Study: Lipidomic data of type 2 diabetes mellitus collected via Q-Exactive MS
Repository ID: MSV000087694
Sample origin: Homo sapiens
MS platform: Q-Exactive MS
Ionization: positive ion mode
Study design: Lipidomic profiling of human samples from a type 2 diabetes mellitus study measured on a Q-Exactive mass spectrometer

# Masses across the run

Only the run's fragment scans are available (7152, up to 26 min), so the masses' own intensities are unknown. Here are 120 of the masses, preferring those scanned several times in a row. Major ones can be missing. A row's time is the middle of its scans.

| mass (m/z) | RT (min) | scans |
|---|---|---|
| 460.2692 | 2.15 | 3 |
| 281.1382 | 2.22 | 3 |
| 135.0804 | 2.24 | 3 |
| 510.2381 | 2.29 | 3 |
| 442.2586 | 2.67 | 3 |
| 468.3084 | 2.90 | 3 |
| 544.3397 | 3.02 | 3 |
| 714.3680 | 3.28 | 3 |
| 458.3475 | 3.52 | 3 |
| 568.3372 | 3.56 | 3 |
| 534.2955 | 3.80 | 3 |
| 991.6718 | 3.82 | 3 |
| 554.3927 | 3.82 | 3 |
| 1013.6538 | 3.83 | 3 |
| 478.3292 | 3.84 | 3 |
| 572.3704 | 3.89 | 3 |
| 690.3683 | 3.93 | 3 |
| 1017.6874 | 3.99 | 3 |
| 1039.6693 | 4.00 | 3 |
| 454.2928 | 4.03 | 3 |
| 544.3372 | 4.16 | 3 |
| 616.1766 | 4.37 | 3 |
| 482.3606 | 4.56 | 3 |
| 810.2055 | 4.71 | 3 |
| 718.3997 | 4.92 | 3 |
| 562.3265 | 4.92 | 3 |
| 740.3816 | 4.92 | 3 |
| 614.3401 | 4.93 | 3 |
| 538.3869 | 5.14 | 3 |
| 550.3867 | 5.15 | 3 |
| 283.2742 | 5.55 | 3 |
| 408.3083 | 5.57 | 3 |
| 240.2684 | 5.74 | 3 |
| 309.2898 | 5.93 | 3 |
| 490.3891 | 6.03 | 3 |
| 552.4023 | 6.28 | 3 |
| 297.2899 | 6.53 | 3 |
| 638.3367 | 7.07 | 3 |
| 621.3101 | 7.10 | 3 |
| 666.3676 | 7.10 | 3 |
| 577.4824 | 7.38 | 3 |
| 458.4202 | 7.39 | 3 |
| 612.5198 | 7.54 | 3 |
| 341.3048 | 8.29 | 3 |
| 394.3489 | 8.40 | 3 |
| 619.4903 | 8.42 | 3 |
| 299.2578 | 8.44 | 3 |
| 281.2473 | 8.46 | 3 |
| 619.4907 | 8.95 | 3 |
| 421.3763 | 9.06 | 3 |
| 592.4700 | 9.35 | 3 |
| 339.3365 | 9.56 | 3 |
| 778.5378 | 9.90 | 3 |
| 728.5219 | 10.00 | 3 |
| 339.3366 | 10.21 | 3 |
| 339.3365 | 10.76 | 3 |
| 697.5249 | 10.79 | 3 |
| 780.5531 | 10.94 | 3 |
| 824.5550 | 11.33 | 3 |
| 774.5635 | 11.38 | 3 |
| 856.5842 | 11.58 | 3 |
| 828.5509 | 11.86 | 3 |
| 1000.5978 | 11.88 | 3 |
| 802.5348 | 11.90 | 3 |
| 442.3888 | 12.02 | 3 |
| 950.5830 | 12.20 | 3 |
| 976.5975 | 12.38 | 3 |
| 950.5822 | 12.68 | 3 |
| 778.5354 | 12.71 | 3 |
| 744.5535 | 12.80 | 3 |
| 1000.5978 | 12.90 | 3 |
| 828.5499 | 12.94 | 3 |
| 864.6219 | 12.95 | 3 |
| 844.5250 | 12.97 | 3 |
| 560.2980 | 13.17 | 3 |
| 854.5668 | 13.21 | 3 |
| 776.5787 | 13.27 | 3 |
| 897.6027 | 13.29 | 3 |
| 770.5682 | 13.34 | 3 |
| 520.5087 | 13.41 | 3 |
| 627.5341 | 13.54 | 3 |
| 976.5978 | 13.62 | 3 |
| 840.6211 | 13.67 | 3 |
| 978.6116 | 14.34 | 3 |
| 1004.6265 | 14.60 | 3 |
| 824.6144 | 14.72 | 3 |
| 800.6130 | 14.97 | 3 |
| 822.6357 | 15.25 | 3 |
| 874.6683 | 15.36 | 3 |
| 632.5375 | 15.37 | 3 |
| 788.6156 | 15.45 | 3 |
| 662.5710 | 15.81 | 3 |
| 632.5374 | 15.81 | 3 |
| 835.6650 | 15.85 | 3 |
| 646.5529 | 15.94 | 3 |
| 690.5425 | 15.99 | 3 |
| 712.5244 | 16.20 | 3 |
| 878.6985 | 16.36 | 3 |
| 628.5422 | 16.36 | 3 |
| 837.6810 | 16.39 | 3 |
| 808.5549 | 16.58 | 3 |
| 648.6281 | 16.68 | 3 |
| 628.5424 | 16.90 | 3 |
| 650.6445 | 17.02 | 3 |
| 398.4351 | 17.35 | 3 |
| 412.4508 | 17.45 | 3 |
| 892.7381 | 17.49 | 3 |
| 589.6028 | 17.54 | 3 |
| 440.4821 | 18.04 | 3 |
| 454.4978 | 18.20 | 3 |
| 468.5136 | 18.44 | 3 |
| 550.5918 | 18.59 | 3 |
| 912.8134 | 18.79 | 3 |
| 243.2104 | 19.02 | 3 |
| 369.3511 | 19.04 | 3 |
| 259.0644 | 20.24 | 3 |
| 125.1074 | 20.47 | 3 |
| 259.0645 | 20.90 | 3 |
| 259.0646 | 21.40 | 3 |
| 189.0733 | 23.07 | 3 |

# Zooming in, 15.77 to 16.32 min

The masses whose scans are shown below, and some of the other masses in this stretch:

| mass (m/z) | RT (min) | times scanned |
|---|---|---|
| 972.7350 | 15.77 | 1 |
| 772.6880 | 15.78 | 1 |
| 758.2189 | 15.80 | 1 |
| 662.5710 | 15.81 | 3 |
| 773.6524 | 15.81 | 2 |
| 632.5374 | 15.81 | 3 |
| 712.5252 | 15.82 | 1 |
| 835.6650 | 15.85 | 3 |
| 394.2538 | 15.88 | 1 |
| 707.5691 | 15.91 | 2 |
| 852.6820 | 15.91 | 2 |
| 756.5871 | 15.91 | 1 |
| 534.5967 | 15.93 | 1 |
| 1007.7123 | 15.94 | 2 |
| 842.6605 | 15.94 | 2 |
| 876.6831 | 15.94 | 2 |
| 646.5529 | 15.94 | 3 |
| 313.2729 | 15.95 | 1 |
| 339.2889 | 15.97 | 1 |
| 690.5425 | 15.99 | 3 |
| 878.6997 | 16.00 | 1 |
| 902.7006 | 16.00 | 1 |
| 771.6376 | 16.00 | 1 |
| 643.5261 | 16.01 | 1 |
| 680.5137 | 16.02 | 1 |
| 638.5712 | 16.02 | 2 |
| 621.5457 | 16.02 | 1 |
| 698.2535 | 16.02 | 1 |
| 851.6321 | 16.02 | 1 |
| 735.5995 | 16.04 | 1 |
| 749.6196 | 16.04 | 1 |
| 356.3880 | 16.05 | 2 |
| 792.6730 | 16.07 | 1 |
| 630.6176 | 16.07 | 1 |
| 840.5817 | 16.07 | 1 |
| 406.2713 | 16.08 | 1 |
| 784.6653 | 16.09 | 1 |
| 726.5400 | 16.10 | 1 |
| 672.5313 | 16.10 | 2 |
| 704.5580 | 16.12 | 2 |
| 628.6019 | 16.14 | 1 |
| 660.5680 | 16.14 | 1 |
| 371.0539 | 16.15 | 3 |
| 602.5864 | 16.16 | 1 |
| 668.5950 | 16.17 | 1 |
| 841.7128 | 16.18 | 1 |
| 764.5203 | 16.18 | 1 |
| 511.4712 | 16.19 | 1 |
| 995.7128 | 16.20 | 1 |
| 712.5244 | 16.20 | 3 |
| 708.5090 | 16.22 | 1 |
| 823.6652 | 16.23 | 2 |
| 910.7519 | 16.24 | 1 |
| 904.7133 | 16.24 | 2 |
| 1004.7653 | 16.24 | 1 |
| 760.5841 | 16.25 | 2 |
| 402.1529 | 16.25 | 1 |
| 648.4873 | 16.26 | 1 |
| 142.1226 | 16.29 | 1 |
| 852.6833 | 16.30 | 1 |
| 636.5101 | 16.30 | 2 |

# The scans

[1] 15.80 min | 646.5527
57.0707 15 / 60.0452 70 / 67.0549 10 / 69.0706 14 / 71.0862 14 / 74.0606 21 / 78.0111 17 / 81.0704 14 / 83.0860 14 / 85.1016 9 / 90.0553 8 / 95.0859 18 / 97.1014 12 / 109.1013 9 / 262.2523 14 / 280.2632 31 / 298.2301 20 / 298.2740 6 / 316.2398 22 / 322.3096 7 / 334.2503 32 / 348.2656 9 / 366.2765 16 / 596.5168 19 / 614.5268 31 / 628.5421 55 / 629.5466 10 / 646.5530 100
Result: Small ions: 109.1013 C8H13+, 97.1014 C7H13+, 95.0859 C7H11+, 90.0553 C3H8NO2+, 85.1016 C6H13+, 83.0860 C6H11+, 81.0704 C6H9+, 74.0606 C3H8NO+, 71.0862 C5H11+, 69.0706 C5H9+, 67.0549 C5H7+. Formula: undetermined. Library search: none.

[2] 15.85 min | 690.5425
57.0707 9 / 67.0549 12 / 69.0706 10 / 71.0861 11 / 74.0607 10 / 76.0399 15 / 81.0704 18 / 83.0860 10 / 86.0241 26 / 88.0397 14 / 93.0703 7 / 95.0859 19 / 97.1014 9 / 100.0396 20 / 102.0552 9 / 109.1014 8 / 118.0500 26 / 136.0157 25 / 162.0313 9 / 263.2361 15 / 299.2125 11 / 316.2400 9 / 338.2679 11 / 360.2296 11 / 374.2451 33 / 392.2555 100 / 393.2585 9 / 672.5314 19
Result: Small ions: 118.0500 C4H8NO3+, 109.1014 C8H13+, 102.0552 C4H8NO2+, 100.0396 C4H6NO2+, 97.1014 C7H13+, 95.0859 C7H11+, 93.0703 C7H9+, 88.0397 C3H6NO2+, 86.0241 C3H4NO2+, 83.0860 C6H11+, 81.0704 C6H9+, 76.0399 C2H6NO2+, 74.0607 C3H8NO+, 71.0861 C5H11+, 69.0706 C5H9+, 67.0549 C5H7+. Formula: undetermined. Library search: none.

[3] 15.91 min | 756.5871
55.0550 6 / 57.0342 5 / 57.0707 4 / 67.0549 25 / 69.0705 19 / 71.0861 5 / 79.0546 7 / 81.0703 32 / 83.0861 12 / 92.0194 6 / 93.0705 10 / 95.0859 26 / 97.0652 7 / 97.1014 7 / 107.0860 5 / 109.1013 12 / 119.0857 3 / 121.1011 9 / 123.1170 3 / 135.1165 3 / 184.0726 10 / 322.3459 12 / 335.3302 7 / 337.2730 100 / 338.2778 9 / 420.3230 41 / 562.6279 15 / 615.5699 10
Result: Composition C43H83NO7P+; not identified further. Class: Glycerophospholipids.
Peaks:
420.3230 C26H44O4+•
121.1011 C9H13+
109.1013 C8H13+
107.0860 C8H11+
97.1014 C7H13+
97.0652 C6H9O+
95.0859 C7H11+
93.0705 C7H9+
83.0861 C6H11+
81.0703 C6H9+
79.0546 C6H7+
71.0861 C5H11+
69.0705 C5H9+
67.0549 C5H7+
57.0707 C4H9+
57.0342 C3H5O+
55.0550 C4H7+

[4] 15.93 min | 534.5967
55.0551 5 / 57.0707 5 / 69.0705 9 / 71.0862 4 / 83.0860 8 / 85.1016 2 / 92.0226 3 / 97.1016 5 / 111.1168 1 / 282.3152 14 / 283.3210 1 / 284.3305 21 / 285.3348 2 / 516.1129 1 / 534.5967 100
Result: Small ions: 111.1168 C8H15+, 97.1016 C7H13+, 85.1016 C6H13+, 83.0860 C6H11+, 71.0862 C5H11+, 69.0705 C5H9+. Formula: undetermined. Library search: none.

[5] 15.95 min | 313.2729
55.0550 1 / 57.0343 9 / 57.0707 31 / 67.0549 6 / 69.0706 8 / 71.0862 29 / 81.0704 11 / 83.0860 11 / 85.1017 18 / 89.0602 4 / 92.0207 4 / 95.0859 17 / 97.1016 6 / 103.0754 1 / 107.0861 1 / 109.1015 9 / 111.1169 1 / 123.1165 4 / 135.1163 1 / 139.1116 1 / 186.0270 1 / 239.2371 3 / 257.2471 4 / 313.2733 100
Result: Probably MG 16:0, C19H38O4, as [M+H-H2O]+.
Peaks:
313.2733 C19H37O3+ (precursor)
239.2371 C16H31O+
135.1163 C10H15+
123.1165 C9H15+
111.1169 C8H15+
109.1015 C8H13+
103.0754 C5H11O2+
97.1016 C7H13+
95.0859 C7H11+
85.1017 C6H13+
83.0860 C6H11+
81.0704 C6H9+
71.0862 C5H11+
69.0706 C5H9+
67.0549 C5H7+
57.0707 C4H9+
57.0343 C3H5O+

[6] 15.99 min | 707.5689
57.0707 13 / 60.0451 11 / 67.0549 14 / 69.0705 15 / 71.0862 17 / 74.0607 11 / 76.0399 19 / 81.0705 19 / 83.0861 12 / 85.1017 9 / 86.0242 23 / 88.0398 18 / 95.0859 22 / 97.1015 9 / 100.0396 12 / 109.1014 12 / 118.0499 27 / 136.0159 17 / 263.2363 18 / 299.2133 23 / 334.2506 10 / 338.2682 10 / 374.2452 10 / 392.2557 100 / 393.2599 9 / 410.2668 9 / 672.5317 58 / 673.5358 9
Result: Small ions: 118.0499 C4H8NO3+, 109.1014 C8H13+, 100.0396 C4H6NO2+, 97.1015 C7H13+, 95.0859 C7H11+, 88.0398 C3H6NO2+, 86.0242 C3H4NO2+, 85.1017 C6H13+, 83.0861 C6H11+, 81.0705 C6H9+, 76.0399 C2H6NO2+, 74.0607 C3H8NO+, 71.0862 C5H11+, 69.0705 C5H9+, 67.0549 C5H7+. Formula candidates: C40H75N4O6+, score 0.13. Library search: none.

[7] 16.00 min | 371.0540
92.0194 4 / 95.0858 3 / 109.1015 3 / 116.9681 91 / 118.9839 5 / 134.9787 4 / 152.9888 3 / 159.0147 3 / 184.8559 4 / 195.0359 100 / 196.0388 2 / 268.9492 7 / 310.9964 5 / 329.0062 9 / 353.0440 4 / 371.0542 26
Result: Reads as metal adduct ion.

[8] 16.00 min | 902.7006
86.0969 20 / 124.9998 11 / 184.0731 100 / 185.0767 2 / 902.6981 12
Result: Ion C54H97NO7P+, likely [M+H]+ of C54H96NO7P; structure open.
Peaks:
902.6981 C54H97NO7P+ (precursor)
184.0731 C5H15NO4P+
124.9998 C2H6O4P+
86.0969 C5H12N+

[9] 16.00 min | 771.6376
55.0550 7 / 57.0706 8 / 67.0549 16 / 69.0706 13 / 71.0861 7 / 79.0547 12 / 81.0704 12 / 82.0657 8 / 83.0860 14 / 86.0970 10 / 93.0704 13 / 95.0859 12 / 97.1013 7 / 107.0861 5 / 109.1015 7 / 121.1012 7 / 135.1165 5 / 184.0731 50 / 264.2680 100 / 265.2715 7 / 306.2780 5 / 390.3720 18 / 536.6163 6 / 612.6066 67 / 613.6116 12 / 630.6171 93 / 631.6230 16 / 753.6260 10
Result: Composition C44H88N2O6P+; not identified further.

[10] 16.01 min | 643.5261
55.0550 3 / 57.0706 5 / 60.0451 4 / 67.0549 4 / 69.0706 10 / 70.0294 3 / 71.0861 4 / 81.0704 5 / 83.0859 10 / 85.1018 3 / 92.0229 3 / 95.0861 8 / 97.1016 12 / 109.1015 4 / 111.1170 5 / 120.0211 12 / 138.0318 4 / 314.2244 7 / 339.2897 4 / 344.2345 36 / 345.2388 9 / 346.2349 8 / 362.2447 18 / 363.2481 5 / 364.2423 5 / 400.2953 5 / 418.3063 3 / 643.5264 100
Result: Tentative composition C39H72NaO5+.
Peaks:
643.5264 C39H72NaO5+ (precursor)
400.2953 C24H41NaO3+•
339.2897 C21H39O3+
314.2244 C21H30O2+•
138.0318 C7H6O3+•
120.0211 C7H4O2+•
111.1170 C8H15+
109.1015 C8H13+
97.1016 C7H13+
95.0861 C7H11+
85.1018 C6H13+
83.0859 C6H11+
81.0704 C6H9+
71.0861 C5H11+
69.0706 C5H9+
67.0549 C5H7+
57.0706 C4H9+
55.0550 C4H7+

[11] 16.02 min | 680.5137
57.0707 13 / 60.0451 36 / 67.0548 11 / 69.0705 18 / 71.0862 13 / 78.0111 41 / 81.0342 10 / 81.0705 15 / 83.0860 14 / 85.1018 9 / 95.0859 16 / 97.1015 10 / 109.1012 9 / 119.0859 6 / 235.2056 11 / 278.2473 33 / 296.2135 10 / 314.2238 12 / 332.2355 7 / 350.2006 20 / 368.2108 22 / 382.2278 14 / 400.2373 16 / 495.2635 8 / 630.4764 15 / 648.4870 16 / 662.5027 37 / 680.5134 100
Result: Small ions: 119.0859 C9H11+, 109.1012 C8H13+, 97.1015 C7H13+, 95.0859 C7H11+, 85.1018 C6H13+, 83.0860 C6H11+, 81.0705 C6H9+, 81.0342 C5H5O+, 71.0862 C5H11+, 69.0705 C5H9+, 67.0548 C5H7+. Formula: undetermined. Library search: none.

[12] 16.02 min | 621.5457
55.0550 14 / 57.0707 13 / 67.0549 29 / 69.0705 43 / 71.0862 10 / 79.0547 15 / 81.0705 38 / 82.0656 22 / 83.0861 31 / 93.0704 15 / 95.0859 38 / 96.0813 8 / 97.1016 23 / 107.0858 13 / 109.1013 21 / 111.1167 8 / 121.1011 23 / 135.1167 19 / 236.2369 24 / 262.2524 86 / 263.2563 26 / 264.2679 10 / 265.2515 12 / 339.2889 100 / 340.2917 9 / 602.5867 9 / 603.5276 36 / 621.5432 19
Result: Composition C39H73O5+; not identified further. Class: Glycerolipids.
Peaks:
621.5432 C39H73O5+ (precursor)
135.1167 C10H15+
121.1011 C9H13+
111.1167 C8H15+
109.1013 C8H13+
107.0858 C8H11+
97.1016 C7H13+
95.0859 C7H11+
93.0704 C7H9+
83.0861 C6H11+
81.0705 C6H9+
79.0547 C6H7+
71.0862 C5H11+
69.0705 C5H9+
67.0549 C5H7+
57.0707 C4H9+
55.0550 C4H7+

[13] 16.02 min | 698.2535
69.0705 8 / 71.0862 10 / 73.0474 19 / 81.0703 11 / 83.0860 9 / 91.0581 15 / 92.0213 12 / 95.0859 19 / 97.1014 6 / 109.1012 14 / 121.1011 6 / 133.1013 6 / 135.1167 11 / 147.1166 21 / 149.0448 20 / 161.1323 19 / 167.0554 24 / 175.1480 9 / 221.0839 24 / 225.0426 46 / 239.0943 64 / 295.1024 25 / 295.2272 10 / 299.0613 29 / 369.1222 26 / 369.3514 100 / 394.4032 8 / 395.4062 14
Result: Reads as siloxane background ion. This scan alone may not settle the call.

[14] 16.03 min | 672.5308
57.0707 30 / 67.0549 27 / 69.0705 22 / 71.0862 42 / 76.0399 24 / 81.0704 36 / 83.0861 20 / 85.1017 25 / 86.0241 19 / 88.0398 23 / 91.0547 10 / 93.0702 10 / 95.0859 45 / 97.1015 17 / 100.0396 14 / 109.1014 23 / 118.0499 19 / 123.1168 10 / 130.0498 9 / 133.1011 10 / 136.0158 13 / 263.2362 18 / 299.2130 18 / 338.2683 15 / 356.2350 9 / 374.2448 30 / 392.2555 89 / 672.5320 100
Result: Small ions: 133.1011 C10H13+, 130.0498 C5H8NO3+, 123.1168 C9H15+, 118.0499 C4H8NO3+, 109.1014 C8H13+, 100.0396 C4H6NO2+, 97.1015 C7H13+, 95.0859 C7H11+, 93.0702 C7H9+, 91.0547 C7H7+, 88.0398 C3H6NO2+, 86.0241 C3H4NO2+, 85.1017 C6H13+, 83.0861 C6H11+, 81.0704 C6H9+, 76.0399 C2H6NO2+, 71.0862 C5H11+, 69.0705 C5H9+, 67.0549 C5H7+. Formula candidates: C40H70N3O5+, score 0.48. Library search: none.

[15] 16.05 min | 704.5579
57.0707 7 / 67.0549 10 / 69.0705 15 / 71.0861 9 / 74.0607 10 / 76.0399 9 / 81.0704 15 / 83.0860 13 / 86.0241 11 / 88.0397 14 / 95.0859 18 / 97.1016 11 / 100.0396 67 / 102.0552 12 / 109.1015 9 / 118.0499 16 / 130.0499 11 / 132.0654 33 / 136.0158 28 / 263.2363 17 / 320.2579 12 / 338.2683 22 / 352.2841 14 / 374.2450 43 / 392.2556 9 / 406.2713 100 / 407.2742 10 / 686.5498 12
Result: Losses from the precursor: H2O to 686.5498. Small ions: 132.0654 C5H10NO3+, 130.0499 C5H8NO3+, 118.0499 C4H8NO3+, 109.1015 C8H13+, 102.0552 C4H8NO2+, 100.0396 C4H6NO2+, 97.1016 C7H13+, 95.0859 C7H11+, 88.0397 C3H6NO2+, 86.0241 C3H4NO2+, 83.0860 C6H11+, 81.0704 C6H9+, 76.0399 C2H6NO2+, 74.0607 C3H8NO+, 71.0861 C5H11+, 69.0705 C5H9+, 67.0549 C5H7+. Formula: undetermined. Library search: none.

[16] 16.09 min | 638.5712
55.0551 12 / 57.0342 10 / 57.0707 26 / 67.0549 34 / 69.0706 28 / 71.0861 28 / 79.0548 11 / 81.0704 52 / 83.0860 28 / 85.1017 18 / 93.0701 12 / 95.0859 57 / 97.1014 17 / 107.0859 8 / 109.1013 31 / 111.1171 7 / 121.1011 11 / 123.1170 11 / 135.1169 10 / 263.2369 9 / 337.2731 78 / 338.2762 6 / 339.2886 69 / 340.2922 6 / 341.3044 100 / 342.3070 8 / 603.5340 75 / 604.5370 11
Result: Fragments are those of a diacylglycerol. Mass fits DG 36:2, C39H72O5, as [M+NH4]+.
Peaks:
263.2369 C18H31O+
135.1169 C10H15+
123.1170 C9H15+
121.1011 C9H13+
111.1171 C8H15+
109.1013 C8H13+
107.0859 C8H11+
97.1014 C7H13+
95.0859 C7H11+
93.0701 C7H9+
85.1017 C6H13+
83.0860 C6H11+
81.0704 C6H9+
79.0548 C6H7+
71.0861 C5H11+
69.0706 C5H9+
67.0549 C5H7+
57.0707 C4H9+
57.0342 C3H5O+
55.0551 C4H7+

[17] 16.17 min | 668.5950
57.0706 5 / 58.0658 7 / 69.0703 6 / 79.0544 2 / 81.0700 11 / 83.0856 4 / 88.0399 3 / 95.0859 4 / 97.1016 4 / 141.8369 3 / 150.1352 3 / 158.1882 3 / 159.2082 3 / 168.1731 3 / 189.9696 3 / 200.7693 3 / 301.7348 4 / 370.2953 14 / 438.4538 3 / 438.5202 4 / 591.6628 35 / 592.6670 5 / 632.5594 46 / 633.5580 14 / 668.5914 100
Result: Small ions: 97.1016 C7H13+, 95.0859 C7H11+, 88.0399 C3H6NO2+, 83.0856 C6H11+, 81.0700 C6H9+, 69.0703 C5H9+, 58.0658 C3H8N+. Formula: undetermined. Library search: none.

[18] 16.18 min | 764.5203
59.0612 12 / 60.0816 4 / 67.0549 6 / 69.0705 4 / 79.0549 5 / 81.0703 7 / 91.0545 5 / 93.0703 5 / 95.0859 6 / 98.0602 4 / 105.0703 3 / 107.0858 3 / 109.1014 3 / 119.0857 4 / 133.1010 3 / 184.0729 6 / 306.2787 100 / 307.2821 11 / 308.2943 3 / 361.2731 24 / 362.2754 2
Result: Tentative composition C43H75NO8P+.

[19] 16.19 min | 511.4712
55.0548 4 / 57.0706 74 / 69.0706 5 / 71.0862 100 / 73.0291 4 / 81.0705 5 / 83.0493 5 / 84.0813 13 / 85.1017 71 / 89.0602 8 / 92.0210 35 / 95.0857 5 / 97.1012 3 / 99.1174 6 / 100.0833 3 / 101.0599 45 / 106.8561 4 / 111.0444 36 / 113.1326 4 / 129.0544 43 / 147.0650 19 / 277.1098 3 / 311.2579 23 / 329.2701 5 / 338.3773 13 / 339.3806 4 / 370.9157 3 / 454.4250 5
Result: Small ions: 111.0444 C6H7O2+, 101.0599 C5H9O2+, 99.1174 C7H15+, 89.0602 C4H9O2+, 85.1017 C6H13+, 84.0813 C5H10N+, 71.0862 C5H11+, 69.0706 C5H9+. Formula: undetermined. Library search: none.

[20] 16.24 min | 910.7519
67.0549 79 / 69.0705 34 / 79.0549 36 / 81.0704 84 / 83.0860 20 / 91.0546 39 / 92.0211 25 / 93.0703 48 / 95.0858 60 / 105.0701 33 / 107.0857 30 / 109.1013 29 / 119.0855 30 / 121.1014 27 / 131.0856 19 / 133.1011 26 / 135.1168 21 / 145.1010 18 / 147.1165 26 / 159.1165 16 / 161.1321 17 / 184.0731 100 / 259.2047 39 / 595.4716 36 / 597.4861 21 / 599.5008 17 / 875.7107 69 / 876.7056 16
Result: Small ions: 145.1010 C11H13+, 135.1168 C10H15+, 133.1011 C10H13+, 131.0856 C10H11+, 121.1014 C9H13+, 119.0855 C9H11+, 109.1013 C8H13+, 107.0857 C8H11+, 105.0701 C8H9+, 95.0858 C7H11+, 93.0703 C7H9+, 91.0546 C7H7+, 83.0860 C6H11+, 81.0704 C6H9+, 79.0549 C6H7+, 69.0705 C5H9+, 67.0549 C5H7+. Formula: undetermined. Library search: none.

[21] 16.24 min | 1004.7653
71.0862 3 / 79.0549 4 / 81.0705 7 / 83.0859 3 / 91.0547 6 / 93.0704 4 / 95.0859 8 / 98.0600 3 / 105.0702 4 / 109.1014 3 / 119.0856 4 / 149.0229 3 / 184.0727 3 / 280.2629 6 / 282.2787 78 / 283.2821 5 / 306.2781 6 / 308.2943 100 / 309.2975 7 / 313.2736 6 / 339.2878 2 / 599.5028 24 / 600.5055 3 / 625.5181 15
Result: Tentative composition C59H107NO9P+.

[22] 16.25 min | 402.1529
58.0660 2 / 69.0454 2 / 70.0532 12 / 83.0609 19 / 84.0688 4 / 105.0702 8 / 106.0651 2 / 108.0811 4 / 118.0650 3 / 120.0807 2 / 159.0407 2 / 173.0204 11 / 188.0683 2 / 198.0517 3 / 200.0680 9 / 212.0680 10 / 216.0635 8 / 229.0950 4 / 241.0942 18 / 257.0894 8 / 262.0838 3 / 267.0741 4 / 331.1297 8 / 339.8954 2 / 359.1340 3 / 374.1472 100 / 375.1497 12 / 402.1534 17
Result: Small ions: 105.0702 C8H9+, 83.0609 C4H7N2+. Formula: undetermined. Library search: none.

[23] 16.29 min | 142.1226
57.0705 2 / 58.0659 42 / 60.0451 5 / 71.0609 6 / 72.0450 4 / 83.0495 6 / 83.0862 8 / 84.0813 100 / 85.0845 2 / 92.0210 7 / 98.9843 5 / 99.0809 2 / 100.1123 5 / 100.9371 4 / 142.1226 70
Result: Ion C8H16NO+, likely [M+H]+ of C8H15NO; structure open.
Peaks:
142.1226 C8H16NO+ (precursor)
100.1123 C6H14N+
84.0813 C5H10N+
83.0862 C6H11+
83.0495 C5H7O+
72.0450 C3H6NO+
60.0451 C2H6NO+
58.0659 C3H8N+

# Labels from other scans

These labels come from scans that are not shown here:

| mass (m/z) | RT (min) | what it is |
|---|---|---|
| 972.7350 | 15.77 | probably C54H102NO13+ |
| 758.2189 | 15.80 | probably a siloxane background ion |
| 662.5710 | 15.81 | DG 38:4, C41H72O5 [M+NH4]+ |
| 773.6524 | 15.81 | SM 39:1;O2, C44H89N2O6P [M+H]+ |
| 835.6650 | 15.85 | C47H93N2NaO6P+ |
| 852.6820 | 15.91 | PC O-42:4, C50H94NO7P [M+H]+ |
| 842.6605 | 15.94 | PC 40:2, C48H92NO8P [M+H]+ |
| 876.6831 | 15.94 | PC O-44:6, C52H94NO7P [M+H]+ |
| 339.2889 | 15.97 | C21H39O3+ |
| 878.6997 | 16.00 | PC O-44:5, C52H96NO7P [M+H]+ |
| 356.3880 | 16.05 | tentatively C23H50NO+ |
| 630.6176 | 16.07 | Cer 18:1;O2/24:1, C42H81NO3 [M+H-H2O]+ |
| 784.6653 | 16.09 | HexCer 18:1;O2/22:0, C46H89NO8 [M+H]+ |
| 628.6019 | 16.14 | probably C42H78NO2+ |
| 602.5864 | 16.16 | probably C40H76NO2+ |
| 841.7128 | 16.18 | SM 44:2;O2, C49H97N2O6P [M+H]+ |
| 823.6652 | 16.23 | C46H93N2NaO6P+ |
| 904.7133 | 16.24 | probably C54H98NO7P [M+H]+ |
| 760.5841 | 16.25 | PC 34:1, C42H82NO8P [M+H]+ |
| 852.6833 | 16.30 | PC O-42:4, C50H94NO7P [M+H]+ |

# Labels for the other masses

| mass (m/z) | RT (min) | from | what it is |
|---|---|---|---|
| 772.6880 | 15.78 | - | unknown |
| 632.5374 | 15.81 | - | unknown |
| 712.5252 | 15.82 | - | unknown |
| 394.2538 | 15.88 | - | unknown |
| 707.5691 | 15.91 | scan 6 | unknown |
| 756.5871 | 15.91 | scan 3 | C43H83NO7P+ |
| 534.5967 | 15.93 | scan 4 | unknown |
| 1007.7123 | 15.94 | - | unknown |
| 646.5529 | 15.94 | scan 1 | unknown |
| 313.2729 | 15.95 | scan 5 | likely MG 16:0, C19H38O4 [M+H-H2O]+ |
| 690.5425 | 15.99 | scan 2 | unknown |
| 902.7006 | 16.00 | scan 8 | probably C54H96NO7P [M+H]+ |
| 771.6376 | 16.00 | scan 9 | probably C44H88N2O6P+ |
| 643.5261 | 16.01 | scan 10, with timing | probably [M+Na]+ of the molecule that gives 638.5712 (DG 36:2) |
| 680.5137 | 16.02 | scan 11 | unknown |
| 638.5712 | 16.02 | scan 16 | DG 36:2, C39H72O5 [M+NH4]+ |
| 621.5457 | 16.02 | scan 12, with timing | probably [M+H]+ of the molecule that gives 638.5712 (DG 36:2) |
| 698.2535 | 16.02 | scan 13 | probably a siloxane background ion |
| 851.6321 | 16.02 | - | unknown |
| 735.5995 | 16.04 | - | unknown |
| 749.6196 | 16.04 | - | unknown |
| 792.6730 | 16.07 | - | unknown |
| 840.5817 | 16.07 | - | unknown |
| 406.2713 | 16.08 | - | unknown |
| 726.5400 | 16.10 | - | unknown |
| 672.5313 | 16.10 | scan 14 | unknown |
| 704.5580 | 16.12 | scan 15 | unknown |
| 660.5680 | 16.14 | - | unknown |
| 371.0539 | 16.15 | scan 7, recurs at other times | probably a metal adduct ion (perhaps background, or a peak's tail) |
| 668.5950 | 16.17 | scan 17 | unknown |
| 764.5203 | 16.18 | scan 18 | tentatively C43H75NO8P+ |
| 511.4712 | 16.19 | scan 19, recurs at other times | unknown (perhaps background, or a peak's tail) |
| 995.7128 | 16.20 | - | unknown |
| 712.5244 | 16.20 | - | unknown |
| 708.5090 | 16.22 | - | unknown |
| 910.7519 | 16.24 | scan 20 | unknown |
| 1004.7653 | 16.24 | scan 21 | tentatively C59H107NO9P+ |
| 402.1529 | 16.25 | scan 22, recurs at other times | unknown (perhaps background, or a peak's tail) |
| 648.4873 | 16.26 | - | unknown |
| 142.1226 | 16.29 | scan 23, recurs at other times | probably C8H15NO [M+H]+ (perhaps background, or a peak's tail) |
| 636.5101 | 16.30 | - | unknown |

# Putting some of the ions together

- At 16.02 min, 3 masses probably come from one molecule, DG 36:2 (C39H72O5): 638.5712 [M+NH4]+, 621.5457 [M+H]+ and 643.5261 [M+Na]+.